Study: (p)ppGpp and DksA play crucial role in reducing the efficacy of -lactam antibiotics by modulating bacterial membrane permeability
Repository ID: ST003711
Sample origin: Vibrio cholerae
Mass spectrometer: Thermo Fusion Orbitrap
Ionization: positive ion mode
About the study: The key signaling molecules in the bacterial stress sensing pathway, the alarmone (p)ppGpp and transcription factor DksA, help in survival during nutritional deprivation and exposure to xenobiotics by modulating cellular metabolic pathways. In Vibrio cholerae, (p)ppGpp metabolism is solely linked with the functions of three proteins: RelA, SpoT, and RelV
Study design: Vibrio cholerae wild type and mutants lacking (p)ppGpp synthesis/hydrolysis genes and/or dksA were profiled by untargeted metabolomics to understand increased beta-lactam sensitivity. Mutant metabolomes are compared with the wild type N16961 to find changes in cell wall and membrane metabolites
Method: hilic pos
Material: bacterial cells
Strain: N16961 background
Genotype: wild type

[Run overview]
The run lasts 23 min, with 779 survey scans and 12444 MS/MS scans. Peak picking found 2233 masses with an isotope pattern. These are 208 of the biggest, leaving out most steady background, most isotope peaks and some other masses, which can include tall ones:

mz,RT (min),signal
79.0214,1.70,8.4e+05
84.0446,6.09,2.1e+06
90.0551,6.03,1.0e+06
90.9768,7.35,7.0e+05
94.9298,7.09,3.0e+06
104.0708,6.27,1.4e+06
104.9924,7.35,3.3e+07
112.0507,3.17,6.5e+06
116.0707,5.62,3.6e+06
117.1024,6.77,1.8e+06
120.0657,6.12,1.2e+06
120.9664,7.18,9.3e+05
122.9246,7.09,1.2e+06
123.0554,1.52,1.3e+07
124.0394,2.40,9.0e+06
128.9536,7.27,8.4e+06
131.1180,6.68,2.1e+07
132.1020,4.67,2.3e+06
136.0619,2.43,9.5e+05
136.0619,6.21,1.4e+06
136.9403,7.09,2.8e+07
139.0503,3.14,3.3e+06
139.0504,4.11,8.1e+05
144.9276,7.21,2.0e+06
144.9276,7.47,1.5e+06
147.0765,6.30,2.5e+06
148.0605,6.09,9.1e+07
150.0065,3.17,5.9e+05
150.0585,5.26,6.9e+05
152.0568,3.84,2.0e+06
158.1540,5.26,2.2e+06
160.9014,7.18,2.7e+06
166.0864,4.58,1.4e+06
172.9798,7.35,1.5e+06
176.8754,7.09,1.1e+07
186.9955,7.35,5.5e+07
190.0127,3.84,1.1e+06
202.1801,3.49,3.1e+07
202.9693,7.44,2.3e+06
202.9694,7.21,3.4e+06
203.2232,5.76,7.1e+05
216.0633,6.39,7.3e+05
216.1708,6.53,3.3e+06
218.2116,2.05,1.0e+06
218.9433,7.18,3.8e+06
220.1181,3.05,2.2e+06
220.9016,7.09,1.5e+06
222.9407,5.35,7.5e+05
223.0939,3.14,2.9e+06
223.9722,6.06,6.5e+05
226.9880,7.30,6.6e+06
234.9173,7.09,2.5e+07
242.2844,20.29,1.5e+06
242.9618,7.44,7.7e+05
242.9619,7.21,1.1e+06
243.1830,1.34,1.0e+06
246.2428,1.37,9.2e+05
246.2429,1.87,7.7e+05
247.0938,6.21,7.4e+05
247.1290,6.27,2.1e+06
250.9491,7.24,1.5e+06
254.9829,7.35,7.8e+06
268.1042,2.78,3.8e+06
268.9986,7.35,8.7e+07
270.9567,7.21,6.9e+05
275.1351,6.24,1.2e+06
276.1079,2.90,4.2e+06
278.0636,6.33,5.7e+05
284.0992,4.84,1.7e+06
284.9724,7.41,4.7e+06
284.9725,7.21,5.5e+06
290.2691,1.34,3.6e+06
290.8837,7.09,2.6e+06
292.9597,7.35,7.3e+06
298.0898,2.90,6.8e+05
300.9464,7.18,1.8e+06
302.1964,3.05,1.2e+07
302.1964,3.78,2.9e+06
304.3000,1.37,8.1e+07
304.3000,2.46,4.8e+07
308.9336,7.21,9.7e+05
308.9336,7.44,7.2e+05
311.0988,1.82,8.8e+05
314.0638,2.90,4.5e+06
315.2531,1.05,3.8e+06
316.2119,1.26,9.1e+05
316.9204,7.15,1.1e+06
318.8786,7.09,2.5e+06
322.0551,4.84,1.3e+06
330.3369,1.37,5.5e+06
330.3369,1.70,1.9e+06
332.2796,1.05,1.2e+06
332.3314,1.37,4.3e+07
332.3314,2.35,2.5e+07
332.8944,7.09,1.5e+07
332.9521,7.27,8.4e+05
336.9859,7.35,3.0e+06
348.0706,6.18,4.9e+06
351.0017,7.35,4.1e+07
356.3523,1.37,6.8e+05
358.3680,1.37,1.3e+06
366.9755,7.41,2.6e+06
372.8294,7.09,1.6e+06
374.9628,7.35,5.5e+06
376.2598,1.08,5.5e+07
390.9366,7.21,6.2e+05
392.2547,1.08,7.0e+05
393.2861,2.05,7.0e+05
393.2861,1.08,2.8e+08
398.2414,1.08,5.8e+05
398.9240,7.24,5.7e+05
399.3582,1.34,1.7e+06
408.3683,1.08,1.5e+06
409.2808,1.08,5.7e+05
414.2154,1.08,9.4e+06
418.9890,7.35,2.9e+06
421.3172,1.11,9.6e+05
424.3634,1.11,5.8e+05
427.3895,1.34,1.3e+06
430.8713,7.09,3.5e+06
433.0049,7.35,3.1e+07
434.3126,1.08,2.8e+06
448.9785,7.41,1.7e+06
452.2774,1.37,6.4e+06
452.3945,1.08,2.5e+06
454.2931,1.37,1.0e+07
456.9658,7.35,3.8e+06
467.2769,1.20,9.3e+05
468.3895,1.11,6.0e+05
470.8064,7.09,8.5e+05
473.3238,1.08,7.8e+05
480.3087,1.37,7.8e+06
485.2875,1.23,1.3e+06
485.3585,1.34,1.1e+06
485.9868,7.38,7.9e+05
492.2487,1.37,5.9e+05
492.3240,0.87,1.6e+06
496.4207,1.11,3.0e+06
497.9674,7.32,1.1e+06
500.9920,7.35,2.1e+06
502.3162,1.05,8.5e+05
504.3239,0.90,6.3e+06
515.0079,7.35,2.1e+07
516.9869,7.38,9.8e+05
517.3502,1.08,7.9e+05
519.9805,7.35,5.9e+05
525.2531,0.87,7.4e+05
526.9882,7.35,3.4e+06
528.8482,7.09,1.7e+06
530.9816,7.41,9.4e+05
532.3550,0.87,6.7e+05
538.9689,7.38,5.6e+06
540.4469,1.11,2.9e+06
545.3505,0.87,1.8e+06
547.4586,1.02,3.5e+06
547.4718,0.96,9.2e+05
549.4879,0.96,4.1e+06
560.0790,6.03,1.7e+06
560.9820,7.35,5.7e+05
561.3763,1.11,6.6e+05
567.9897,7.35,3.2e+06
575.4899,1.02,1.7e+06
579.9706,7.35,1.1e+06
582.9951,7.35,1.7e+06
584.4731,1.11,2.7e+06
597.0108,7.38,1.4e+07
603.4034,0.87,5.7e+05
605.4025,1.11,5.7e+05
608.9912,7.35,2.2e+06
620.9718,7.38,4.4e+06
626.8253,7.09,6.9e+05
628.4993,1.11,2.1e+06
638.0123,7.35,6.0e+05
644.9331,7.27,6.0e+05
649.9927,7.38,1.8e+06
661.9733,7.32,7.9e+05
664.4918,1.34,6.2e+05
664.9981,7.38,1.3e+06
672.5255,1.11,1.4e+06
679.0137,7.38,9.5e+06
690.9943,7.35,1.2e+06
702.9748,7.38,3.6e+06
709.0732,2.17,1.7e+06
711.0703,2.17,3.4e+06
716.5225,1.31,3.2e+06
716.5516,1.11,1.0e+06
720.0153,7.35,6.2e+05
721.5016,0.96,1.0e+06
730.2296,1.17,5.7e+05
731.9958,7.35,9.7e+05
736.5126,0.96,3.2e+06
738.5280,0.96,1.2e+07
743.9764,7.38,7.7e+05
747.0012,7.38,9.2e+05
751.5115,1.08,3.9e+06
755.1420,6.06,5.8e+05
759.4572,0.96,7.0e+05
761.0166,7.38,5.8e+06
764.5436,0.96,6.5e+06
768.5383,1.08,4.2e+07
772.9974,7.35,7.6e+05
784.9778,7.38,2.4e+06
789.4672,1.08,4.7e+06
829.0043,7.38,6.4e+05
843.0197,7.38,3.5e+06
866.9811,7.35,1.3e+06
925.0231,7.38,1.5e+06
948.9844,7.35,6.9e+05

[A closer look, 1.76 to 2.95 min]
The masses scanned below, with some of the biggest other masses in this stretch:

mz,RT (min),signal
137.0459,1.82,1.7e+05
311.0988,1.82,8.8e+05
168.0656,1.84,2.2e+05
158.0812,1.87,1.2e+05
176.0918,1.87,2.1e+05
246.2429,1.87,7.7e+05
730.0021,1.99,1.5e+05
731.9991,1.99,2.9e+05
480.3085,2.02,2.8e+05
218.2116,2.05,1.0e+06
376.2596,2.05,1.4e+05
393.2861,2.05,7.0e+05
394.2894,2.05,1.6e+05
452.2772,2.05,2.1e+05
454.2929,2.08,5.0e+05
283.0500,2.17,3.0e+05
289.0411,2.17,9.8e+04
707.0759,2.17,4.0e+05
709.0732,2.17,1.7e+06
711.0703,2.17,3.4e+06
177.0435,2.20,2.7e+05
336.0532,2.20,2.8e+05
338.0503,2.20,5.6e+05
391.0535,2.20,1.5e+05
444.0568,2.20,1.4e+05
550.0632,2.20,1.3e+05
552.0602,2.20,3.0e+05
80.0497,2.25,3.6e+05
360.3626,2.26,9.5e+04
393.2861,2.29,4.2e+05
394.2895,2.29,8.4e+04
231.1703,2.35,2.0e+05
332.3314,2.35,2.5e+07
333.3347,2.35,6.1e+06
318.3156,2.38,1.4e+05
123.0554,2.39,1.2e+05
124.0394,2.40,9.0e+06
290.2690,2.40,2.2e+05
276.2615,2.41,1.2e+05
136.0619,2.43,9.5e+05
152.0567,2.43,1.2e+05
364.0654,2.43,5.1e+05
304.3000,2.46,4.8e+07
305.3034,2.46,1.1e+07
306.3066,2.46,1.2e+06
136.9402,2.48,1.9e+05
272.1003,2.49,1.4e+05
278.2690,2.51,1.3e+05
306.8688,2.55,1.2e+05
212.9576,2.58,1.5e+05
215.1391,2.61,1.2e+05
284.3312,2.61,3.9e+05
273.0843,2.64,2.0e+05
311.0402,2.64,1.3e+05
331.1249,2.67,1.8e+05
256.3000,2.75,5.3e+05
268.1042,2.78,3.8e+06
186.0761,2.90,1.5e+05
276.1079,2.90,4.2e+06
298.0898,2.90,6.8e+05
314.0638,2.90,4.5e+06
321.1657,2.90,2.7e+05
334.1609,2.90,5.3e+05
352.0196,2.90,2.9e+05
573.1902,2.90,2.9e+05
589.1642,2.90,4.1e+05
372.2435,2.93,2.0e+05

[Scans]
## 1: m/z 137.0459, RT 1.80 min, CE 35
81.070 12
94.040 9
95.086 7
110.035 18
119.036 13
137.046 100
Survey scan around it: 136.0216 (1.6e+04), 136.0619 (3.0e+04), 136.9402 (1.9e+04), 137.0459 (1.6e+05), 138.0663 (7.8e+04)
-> Ion C5H5N4O+, likely [M+H]+ of C5H4N4O; structure open. (p = 1.00). Likely class: Imidazopyrimidines.
Possible structures for C5H4N4O [M+H]+ (probability): Hypoxanthine, Oc1ncnc2nc[nH]c12 34%; Allopurinol, Oc1ncnc2n[nH]cc12 7%; something else 59%
Fragment ions: 137.046 C5H5N4O+ precursor; 119.036 C5H3N4+ (loss of H2O); 110.035 C4H4N3O+ (loss of HCN); 94.040 C4H4N3+ (loss of HNCO)

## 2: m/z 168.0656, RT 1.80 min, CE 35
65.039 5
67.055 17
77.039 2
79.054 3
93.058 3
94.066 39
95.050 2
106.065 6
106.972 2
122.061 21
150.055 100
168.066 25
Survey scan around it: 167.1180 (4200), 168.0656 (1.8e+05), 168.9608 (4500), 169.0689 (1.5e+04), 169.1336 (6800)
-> Ion C8H10NO3+, likely [M+H]+ of C8H9NO3; structure open. (p = 0.99). Likely class: Pyridines and derivatives.
Possible structures for C8H9NO3 [M+H]+ (probability): Pyridoxal, Cc1ncc(CO)c(C=O)c1O 15%; something else 85%
Fragment ions: 168.066 C8H10NO3+ precursor; 150.055 C8H8NO2+ (loss of H2O); 122.061 C7H8NO+ (loss of CH2O2); 106.065 C7H8N+ (loss of CH2O3); 94.066 C6H8N+ (loss of C2H2O3); 67.055 C5H7+ (loss of C3H3NO3); 65.039 C5H5+ (loss of C3H5NO3)

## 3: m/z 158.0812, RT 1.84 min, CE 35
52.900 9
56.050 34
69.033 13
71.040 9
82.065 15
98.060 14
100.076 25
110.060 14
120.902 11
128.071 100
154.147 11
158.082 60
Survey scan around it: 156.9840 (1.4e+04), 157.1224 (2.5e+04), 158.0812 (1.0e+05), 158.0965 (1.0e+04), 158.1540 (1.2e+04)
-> Ion formula C7H12NO3+; adduct and structure open. (p = 1.00).
Fragment ions: 158.082 C7H12NO3+ precursor; 128.071 C6H10NO2+ (loss of CH2O); 110.060 C6H8NO+ (loss of CH4O2); 100.076 C5H10NO+ (loss of C2H2O2); 98.060 C5H8NO+ (loss of C2H4O2); 82.065 C5H8N+ (loss of C2H4O3); 69.033 C4H5O+ (loss of C3H7NO2); 56.050 C3H6N+ (loss of C4H6O3)

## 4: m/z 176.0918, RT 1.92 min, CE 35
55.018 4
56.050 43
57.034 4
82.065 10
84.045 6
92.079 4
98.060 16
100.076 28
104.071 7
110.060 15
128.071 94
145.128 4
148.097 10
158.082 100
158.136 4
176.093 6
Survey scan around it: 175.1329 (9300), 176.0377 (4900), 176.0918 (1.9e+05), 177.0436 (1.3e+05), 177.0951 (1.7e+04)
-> Ion C7H14NO4+, likely [M+H]+ of C7H13NO4; structure open. (p = 0.93).
Fragment ions: 176.093 C7H14NO4+ precursor; 158.082 C7H12NO3+ (loss of H2O); 148.097 C6H14NO3+ (loss of CO); 128.071 C6H10NO2+ (loss of CH4O2); 110.060 C6H8NO+; 104.071 C4H10NO2+ (loss of C3H4O2); 100.076 C5H10NO+ (loss of C2H4O3); 98.060 C5H8NO+ (loss of C2H6O3); 84.045 C4H6NO+ (loss of C3H8O3); 82.065 C5H8N+ (loss of C2H6O4); 57.034 C3H5O+ (loss of C4H9NO3); 56.050 C3H6N+ (loss of C4H8O4); 55.018 C3H3O+ (loss of C4H11NO3)

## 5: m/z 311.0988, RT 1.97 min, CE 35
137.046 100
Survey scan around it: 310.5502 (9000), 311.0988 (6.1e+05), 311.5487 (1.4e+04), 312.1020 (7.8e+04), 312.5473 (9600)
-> Ion C12H15N4O6+, likely [M+H]+ of C12H14N4O6; structure open. (p = 1.00).
Possible structures for C12H14N4O6 [M+H]+ (probability): CC(=O)OCC1OC(n2cnc3c(=O)[nH]cnc32)C(O)C1O 28%; something else 72%
Fragment ions: 137.046 C5H5N4O+ (loss of C7H10O5)

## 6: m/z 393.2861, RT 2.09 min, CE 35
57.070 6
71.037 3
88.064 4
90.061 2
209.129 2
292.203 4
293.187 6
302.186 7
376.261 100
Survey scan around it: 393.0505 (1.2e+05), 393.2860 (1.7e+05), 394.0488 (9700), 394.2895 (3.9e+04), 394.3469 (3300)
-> Tentatively CC(C)(C)C(=O)Nc1cc(NC(=O)C(C)(C)C)cc(NC(=O)C(C)(C)C)c1 (C21H33N3O3, [M+NH4]+). (p = 0.64). Likely class: Benzene and substituted derivatives.
Possible structures for C21H33N3O3 [M+NH4]+ (probability): CC(C)(C)C(=O)Nc1cc(NC(=O)C(C)(C)C)cc(NC(=O)C(C)(C)C)c1 64%; N-[3,5-bis(2-methylbutanoylamino)phenyl]-2-methylbutanamide, CCC(C)C(=O)Nc1cc(NC(=O)C(C)CC)cc(NC(=O)C(C)CC)c1 5%; something else 31%
Fragment ions: 376.261 C21H34N3O3+ (loss of NH3); 293.187 C16H25N2O3+ (loss of C5H12N2); 292.203 C16H26N3O2+ (loss of C5H11NO); 57.070 C4H9+

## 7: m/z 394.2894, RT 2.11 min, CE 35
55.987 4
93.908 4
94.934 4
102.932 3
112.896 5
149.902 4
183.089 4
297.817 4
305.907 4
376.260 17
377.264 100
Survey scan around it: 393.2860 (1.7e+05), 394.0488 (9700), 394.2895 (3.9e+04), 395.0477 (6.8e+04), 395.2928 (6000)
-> Ion formula probably C21H37N4O3+. What was isolated is the M+1 isotope of that ion.

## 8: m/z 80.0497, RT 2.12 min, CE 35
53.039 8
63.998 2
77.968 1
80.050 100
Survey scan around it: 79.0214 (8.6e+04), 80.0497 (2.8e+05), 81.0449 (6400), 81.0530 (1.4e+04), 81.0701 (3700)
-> Ion formula probably C5H6N+. May be an in-source fragment. (p = 0.88).
Fragment ions: 80.050 C5H6N+ precursor; 53.039 C4H5+ (loss of HCN)

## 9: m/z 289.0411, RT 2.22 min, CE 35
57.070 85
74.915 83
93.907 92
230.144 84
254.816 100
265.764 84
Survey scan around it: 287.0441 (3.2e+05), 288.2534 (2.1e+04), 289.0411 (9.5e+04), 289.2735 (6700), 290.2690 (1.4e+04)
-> Likely inorganic or metal-containing ion. (p = 0.65)

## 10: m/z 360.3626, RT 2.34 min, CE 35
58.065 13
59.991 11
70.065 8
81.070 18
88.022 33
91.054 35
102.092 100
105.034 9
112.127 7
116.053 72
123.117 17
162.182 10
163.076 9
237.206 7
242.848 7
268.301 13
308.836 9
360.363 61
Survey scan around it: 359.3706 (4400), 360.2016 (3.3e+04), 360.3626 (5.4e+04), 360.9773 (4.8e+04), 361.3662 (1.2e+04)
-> Ion formula probably C25H46N+. Much of the strong signal is not assigned to this ion. The spectrum may be mixed.

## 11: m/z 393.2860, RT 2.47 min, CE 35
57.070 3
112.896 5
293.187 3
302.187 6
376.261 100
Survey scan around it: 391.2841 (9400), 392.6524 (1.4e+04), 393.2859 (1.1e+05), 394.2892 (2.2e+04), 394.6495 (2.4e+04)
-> Tentatively CC(C)(C)C(=O)Nc1cc(NC(=O)C(C)(C)C)cc(NC(=O)C(C)(C)C)c1 or a related isomer (C21H33N3O3, [M+NH4]+). (p = 0.51). Likely class: Benzene and substituted derivatives.
Possible structures for C21H33N3O3 [M+NH4]+ (probability): CC(C)(C)C(=O)Nc1cc(NC(=O)C(C)(C)C)cc(NC(=O)C(C)(C)C)c1 36%; something else 64%
Fragment ions: 376.261 C21H34N3O3+ (loss of NH3)

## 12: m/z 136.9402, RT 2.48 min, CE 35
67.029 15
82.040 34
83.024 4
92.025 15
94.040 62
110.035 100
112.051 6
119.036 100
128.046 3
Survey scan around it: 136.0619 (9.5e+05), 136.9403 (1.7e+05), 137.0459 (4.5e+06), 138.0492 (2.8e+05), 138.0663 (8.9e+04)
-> Formula: undetermined. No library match. The spectrum may be mixed.

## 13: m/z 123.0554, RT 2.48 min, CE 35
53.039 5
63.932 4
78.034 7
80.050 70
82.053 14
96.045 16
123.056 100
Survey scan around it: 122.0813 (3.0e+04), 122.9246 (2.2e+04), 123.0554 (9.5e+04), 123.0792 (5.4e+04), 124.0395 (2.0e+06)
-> [M+H]+ of C6H6N2O; probably Nicotinamide, NC(=O)c1cccnc1 or a near isomer. (p = 0.71). Likely class: Pyridines and derivatives.
Possible structures for C6H6N2O [M+H]+ (probability): Nicotinamide, NC(=O)c1cccnc1 44%; something else 56%
Fragment ions: 123.056 C6H7N2O+ precursor; 96.045 C5H6NO+ (loss of HCN); 80.050 C5H6N+ (loss of HNCO); 78.034 C5H4N+ (loss of CH3NO); 53.039 C4H5+ (loss of C2H2N2O)

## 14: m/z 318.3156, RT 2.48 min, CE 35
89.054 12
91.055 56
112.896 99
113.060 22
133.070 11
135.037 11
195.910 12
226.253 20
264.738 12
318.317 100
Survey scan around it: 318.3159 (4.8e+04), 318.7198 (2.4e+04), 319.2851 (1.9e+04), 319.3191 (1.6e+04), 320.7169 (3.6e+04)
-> Ion formula C22H40N+; adduct and structure open. This scan alone may not settle the call. Much of the strong signal is not assigned to this ion.

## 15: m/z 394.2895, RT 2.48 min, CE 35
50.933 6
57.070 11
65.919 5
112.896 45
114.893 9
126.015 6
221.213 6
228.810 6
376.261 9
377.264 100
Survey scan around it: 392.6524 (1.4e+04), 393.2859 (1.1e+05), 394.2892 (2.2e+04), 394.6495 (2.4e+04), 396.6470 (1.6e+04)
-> Ion formula probably C21H37N4O3+. What was isolated is the M+1 isotope of that ion. The spectrum may be mixed.

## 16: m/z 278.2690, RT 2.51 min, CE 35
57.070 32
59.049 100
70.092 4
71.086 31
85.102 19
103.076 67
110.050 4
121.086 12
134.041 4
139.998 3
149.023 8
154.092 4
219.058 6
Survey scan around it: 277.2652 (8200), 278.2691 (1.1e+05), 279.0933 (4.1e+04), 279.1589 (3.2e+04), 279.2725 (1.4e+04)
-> Tentatively 1-[2-(2-methoxyethoxy)ethoxy]decane, CCCCCCCCCCOCCOCCOC or a related isomer (C15H32O3, [M+NH4]+). (p = 0.52). Likely class: Organooxygen compounds.
Fragment ions: 121.086 C5H13O3+ (loss of C10H23N); 103.076 C5H11O2+; 85.102 C6H13+; 71.086 C5H11+; 59.049 C3H7O+; 57.070 C4H9+

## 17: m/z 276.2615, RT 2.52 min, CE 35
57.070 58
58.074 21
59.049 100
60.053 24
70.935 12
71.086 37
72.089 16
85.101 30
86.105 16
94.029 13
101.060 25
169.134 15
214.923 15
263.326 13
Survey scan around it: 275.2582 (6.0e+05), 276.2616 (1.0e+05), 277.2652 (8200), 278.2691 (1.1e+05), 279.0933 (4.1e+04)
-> Ion C16H35O3+, likely [M+H]+ of C16H34O3; structure open. What was isolated is the M+1 isotope of that ion. (p = 0.92)

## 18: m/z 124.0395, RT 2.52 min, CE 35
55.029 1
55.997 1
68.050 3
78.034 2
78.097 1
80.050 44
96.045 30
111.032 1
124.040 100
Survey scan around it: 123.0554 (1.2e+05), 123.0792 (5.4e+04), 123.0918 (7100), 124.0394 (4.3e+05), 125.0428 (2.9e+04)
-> [M+H]+ of C6H5NO2; probably nicotinic acid, O=C(O)c1cccnc1 or a near isomer. (p = 0.74). Likely class: Pyridines and derivatives.
Possible structures for C6H5NO2 [M+H]+ (probability): nicotinic acid, O=C(O)c1cccnc1 47%; Isonicotinic acid, O=C(O)c1ccncc1 7%; 1,4-dihydrofuro[3,4-b]pyrrol-6-one, O=C1OCc2cc[nH]c21 3%; something else 43%
Fragment ions: 124.040 C6H6NO2+ precursor; 96.045 C5H6NO+ (loss of CO); 80.050 C5H6N+ (loss of CO2); 68.050 C4H6N+ (loss of C2O2)

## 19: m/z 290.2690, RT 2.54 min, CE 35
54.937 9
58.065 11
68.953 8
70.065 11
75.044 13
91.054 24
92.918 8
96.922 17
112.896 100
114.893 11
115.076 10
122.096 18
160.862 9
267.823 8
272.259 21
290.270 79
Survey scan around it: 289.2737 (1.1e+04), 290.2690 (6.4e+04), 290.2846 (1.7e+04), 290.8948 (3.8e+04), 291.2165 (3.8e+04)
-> Ion formula probably C16H36NO3+. This scan alone may not settle the call.

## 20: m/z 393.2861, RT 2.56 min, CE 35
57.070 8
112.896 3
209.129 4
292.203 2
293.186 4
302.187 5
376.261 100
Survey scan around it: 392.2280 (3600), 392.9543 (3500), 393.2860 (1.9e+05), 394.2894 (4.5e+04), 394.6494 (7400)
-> Tentatively CC(C)(C)C(=O)Nc1cc(NC(=O)C(C)(C)C)cc(NC(=O)C(C)(C)C)c1 or a related isomer (C21H33N3O3, [M+NH4]+). (p = 0.51). Likely class: Benzene and substituted derivatives.
Possible structures for C21H33N3O3 [M+NH4]+ (probability): CC(C)(C)C(=O)Nc1cc(NC(=O)C(C)(C)C)cc(NC(=O)C(C)(C)C)c1 36%; something else 64%
Fragment ions: 376.261 C21H34N3O3+ (loss of NH3); 293.186 C16H25N2O3+ (loss of C5H12N2); 57.070 C4H9+

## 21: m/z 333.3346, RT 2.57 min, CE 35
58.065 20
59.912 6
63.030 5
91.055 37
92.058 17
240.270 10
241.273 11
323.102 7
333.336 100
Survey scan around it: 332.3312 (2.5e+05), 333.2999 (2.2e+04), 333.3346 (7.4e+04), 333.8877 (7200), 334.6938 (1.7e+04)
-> [M]+ of C23H42N; probably Benzyl-dimethyl-tetradecylammonium, CCCCCCCCCCCCCC[N+](C)(C)Cc1ccccc1 or a near isomer. (p = 0.79) Likely class: Benzene and substituted derivatives. What was isolated is the M+1 isotope of that ion.

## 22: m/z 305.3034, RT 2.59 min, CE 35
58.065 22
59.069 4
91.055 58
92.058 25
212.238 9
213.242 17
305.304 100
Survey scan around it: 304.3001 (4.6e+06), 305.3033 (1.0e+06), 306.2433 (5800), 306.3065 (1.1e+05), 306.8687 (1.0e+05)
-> Benzododecinium, CCCCCCCCCCCC[N+](C)(C)Cc1ccccc1 or a close isomer (C21H38N, [M]+). (p = 0.90) Likely class: Benzene and substituted derivatives. What was isolated is the M+1 isotope of that ion.

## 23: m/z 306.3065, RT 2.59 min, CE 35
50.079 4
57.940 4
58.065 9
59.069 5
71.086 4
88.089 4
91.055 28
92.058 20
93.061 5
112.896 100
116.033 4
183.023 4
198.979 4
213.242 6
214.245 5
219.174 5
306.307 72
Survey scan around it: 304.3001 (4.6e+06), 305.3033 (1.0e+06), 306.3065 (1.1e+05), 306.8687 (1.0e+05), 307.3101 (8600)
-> Ion formula probably C21H38N+. What was isolated is the M+2 isotope of that ion. The spectrum may be mixed.

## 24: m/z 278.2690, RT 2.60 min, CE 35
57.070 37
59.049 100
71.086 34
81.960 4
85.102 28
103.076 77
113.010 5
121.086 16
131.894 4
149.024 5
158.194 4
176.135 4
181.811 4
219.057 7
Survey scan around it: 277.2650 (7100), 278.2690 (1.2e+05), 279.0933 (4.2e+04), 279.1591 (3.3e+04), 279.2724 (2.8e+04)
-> Tentatively 1-[2-(2-methoxyethoxy)ethoxy]decane, CCCCCCCCCCOCCOCCOC or a related isomer (C15H32O3, [M+NH4]+). (p = 0.52). Likely class: Organooxygen compounds.
Fragment ions: 121.086 C5H13O3+ (loss of C10H23N); 103.076 C5H11O2+; 85.102 C6H13+; 71.086 C5H11+; 59.049 C3H7O+; 57.070 C4H9+

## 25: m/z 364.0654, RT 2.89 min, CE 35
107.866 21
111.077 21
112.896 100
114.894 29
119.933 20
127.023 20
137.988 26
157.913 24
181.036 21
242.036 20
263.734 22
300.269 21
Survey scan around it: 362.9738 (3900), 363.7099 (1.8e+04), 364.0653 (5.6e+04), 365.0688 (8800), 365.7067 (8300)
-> Ion formula probably C12H15KN5O6+. This ion alone may not settle the call. Much of the strong signal is not assigned to this ion.

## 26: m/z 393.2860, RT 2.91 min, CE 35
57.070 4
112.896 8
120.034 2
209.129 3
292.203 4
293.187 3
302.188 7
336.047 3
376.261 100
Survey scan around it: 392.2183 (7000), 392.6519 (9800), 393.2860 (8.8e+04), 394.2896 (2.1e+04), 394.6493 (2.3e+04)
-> Tentatively CC(C)(C)C(=O)Nc1cc(NC(=O)C(C)(C)C)cc(NC(=O)C(C)(C)C)c1 or a related isomer (C21H33N3O3, [M+NH4]+). (p = 0.51). Likely class: Benzene and substituted derivatives.
Possible structures for C21H33N3O3 [M+NH4]+ (probability): CC(C)(C)C(=O)Nc1cc(NC(=O)C(C)(C)C)cc(NC(=O)C(C)(C)C)c1 36%; something else 64%
Fragment ions: 376.261 C21H34N3O3+ (loss of NH3)

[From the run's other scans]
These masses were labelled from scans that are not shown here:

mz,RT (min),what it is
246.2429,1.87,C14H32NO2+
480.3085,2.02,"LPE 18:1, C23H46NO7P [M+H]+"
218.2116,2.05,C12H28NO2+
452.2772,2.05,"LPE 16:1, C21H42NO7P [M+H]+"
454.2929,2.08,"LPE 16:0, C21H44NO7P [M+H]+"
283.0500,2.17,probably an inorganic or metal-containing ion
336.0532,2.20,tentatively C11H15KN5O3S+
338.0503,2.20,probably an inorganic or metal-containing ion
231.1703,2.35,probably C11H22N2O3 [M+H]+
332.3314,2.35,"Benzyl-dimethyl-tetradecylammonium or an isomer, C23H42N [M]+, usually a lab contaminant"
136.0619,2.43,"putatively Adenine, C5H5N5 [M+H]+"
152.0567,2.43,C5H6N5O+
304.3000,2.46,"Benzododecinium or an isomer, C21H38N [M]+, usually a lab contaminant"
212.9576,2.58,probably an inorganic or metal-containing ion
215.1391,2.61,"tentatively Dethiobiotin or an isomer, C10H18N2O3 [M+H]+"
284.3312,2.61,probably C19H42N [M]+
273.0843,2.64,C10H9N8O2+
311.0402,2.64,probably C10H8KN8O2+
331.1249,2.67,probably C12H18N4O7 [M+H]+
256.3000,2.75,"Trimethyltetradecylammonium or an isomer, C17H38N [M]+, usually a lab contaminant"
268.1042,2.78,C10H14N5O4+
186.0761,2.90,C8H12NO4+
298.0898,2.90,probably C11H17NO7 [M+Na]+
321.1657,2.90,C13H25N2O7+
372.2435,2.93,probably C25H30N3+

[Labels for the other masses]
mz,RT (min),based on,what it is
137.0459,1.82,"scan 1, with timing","C5H5N4O+, probably an in-source fragment of the molecule that gives 311.0988 (C12H14N4O6)"
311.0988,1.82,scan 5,probably C12H14N4O6 [M+H]+
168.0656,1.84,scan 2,probably C8H9NO3 [M+H]+
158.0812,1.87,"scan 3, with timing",probably [M+H-H2O]+ of the molecule that gives 176.0918 (C7H13NO4)
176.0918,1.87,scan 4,probably C7H13NO4 [M+H]+
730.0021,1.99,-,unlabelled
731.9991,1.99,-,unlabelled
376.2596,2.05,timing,"probably [M+H]+ of the molecule that gives 393.2861 (C21H33N3O3), usually a lab contaminant"
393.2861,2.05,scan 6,"tentatively CC(C)(C)C(=O)Nc1cc(NC(=O)C(C)(C)C)cc(NC(=O)C(C)(C)C)c1, C21H33N3O3 [M+NH4]+, usually a lab contaminant"
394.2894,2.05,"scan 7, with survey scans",probably an isotope peak of 393.2861
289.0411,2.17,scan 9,probably an inorganic or metal-containing ion
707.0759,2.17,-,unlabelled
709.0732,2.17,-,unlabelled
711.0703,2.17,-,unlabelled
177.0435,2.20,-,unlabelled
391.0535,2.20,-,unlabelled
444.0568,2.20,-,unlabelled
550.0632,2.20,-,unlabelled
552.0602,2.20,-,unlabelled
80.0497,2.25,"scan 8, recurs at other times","tentatively C5H6N+ (perhaps background, or a peak's tail)"
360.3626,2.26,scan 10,tentatively C25H46N+ (the spectrum may be mixed)
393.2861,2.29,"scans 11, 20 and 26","tentatively CC(C)(C)C(=O)Nc1cc(NC(=O)C(C)(C)C)cc(NC(=O)C(C)(C)C)c1 or an isomer, C21H33N3O3 [M+NH4]+, usually a lab contaminant"
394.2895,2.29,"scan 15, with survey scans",probably an isotope peak of 393.2861
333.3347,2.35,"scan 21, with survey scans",probably an isotope peak of 332.3314
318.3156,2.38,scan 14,probably C22H40N+ (the spectrum may be mixed)
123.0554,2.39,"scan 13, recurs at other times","likely Nicotinamide or an isomer, C6H6N2O [M+H]+ (perhaps background, or a peak's tail)"
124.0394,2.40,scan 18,"likely nicotinic acid or an isomer, C6H5NO2 [M+H]+"
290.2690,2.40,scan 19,tentatively C16H36NO3+
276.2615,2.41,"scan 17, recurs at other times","perhaps an isotope peak of C16H35O3+ (perhaps background, or a peak's tail)"
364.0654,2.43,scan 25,tentatively C12H15KN5O6+ (the spectrum may be mixed)
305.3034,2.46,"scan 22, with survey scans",probably an isotope peak of 304.3000
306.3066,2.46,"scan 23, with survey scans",probably an isotope peak of 304.3000
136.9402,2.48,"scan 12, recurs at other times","unlabelled (perhaps background, or a peak's tail)"
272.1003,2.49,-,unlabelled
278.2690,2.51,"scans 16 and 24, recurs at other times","tentatively 1-[2-(2-methoxyethoxy)ethoxy]decane or an isomer, C15H32O3 [M+NH4]+, usually a lab contaminant (perhaps background, or a peak's tail)"
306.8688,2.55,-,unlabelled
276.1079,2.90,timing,probably [M+H]+ of the molecule that gives 298.0898 (C11H17NO7)
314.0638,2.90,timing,probably [M+K]+ of the molecule that gives 298.0898 (C11H17NO7)
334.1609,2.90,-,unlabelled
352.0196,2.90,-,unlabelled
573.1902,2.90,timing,probably [2M+Na]+ of the molecule that gives 298.0898 (C11H17NO7)
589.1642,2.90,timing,probably [2M+K]+ of the molecule that gives 298.0898 (C11H17NO7)

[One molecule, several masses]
- At 1.82 min, 2 masses probably come from one molecule, C12H14N4O6: 311.0988 [M+H]+ and 137.0459 fragment.
- At 1.87 min, 2 masses probably come from one molecule, C7H13NO4: 176.0918 [M+H]+ and 158.0812 [M+H-H2O]+.
- At 2.05 min, 2 masses probably come from one molecule, tentatively CC(C)(C)C(=O)Nc1cc(NC(=O)C(C)(C)C)cc(NC(=O)C(C)(C)C)c1 (C21H33N3O3), usually a lab contaminant: 393.2861 [M+NH4]+ and 376.2596 [M+H]+.
- At 2.90 min, 5 masses probably come from one molecule, C11H17NO7: 298.0898 [M+Na]+, 276.1079 [M+H]+, 314.0638 [M+K]+, 573.1902 [2M+Na]+ and 589.1642 [2M+K]+.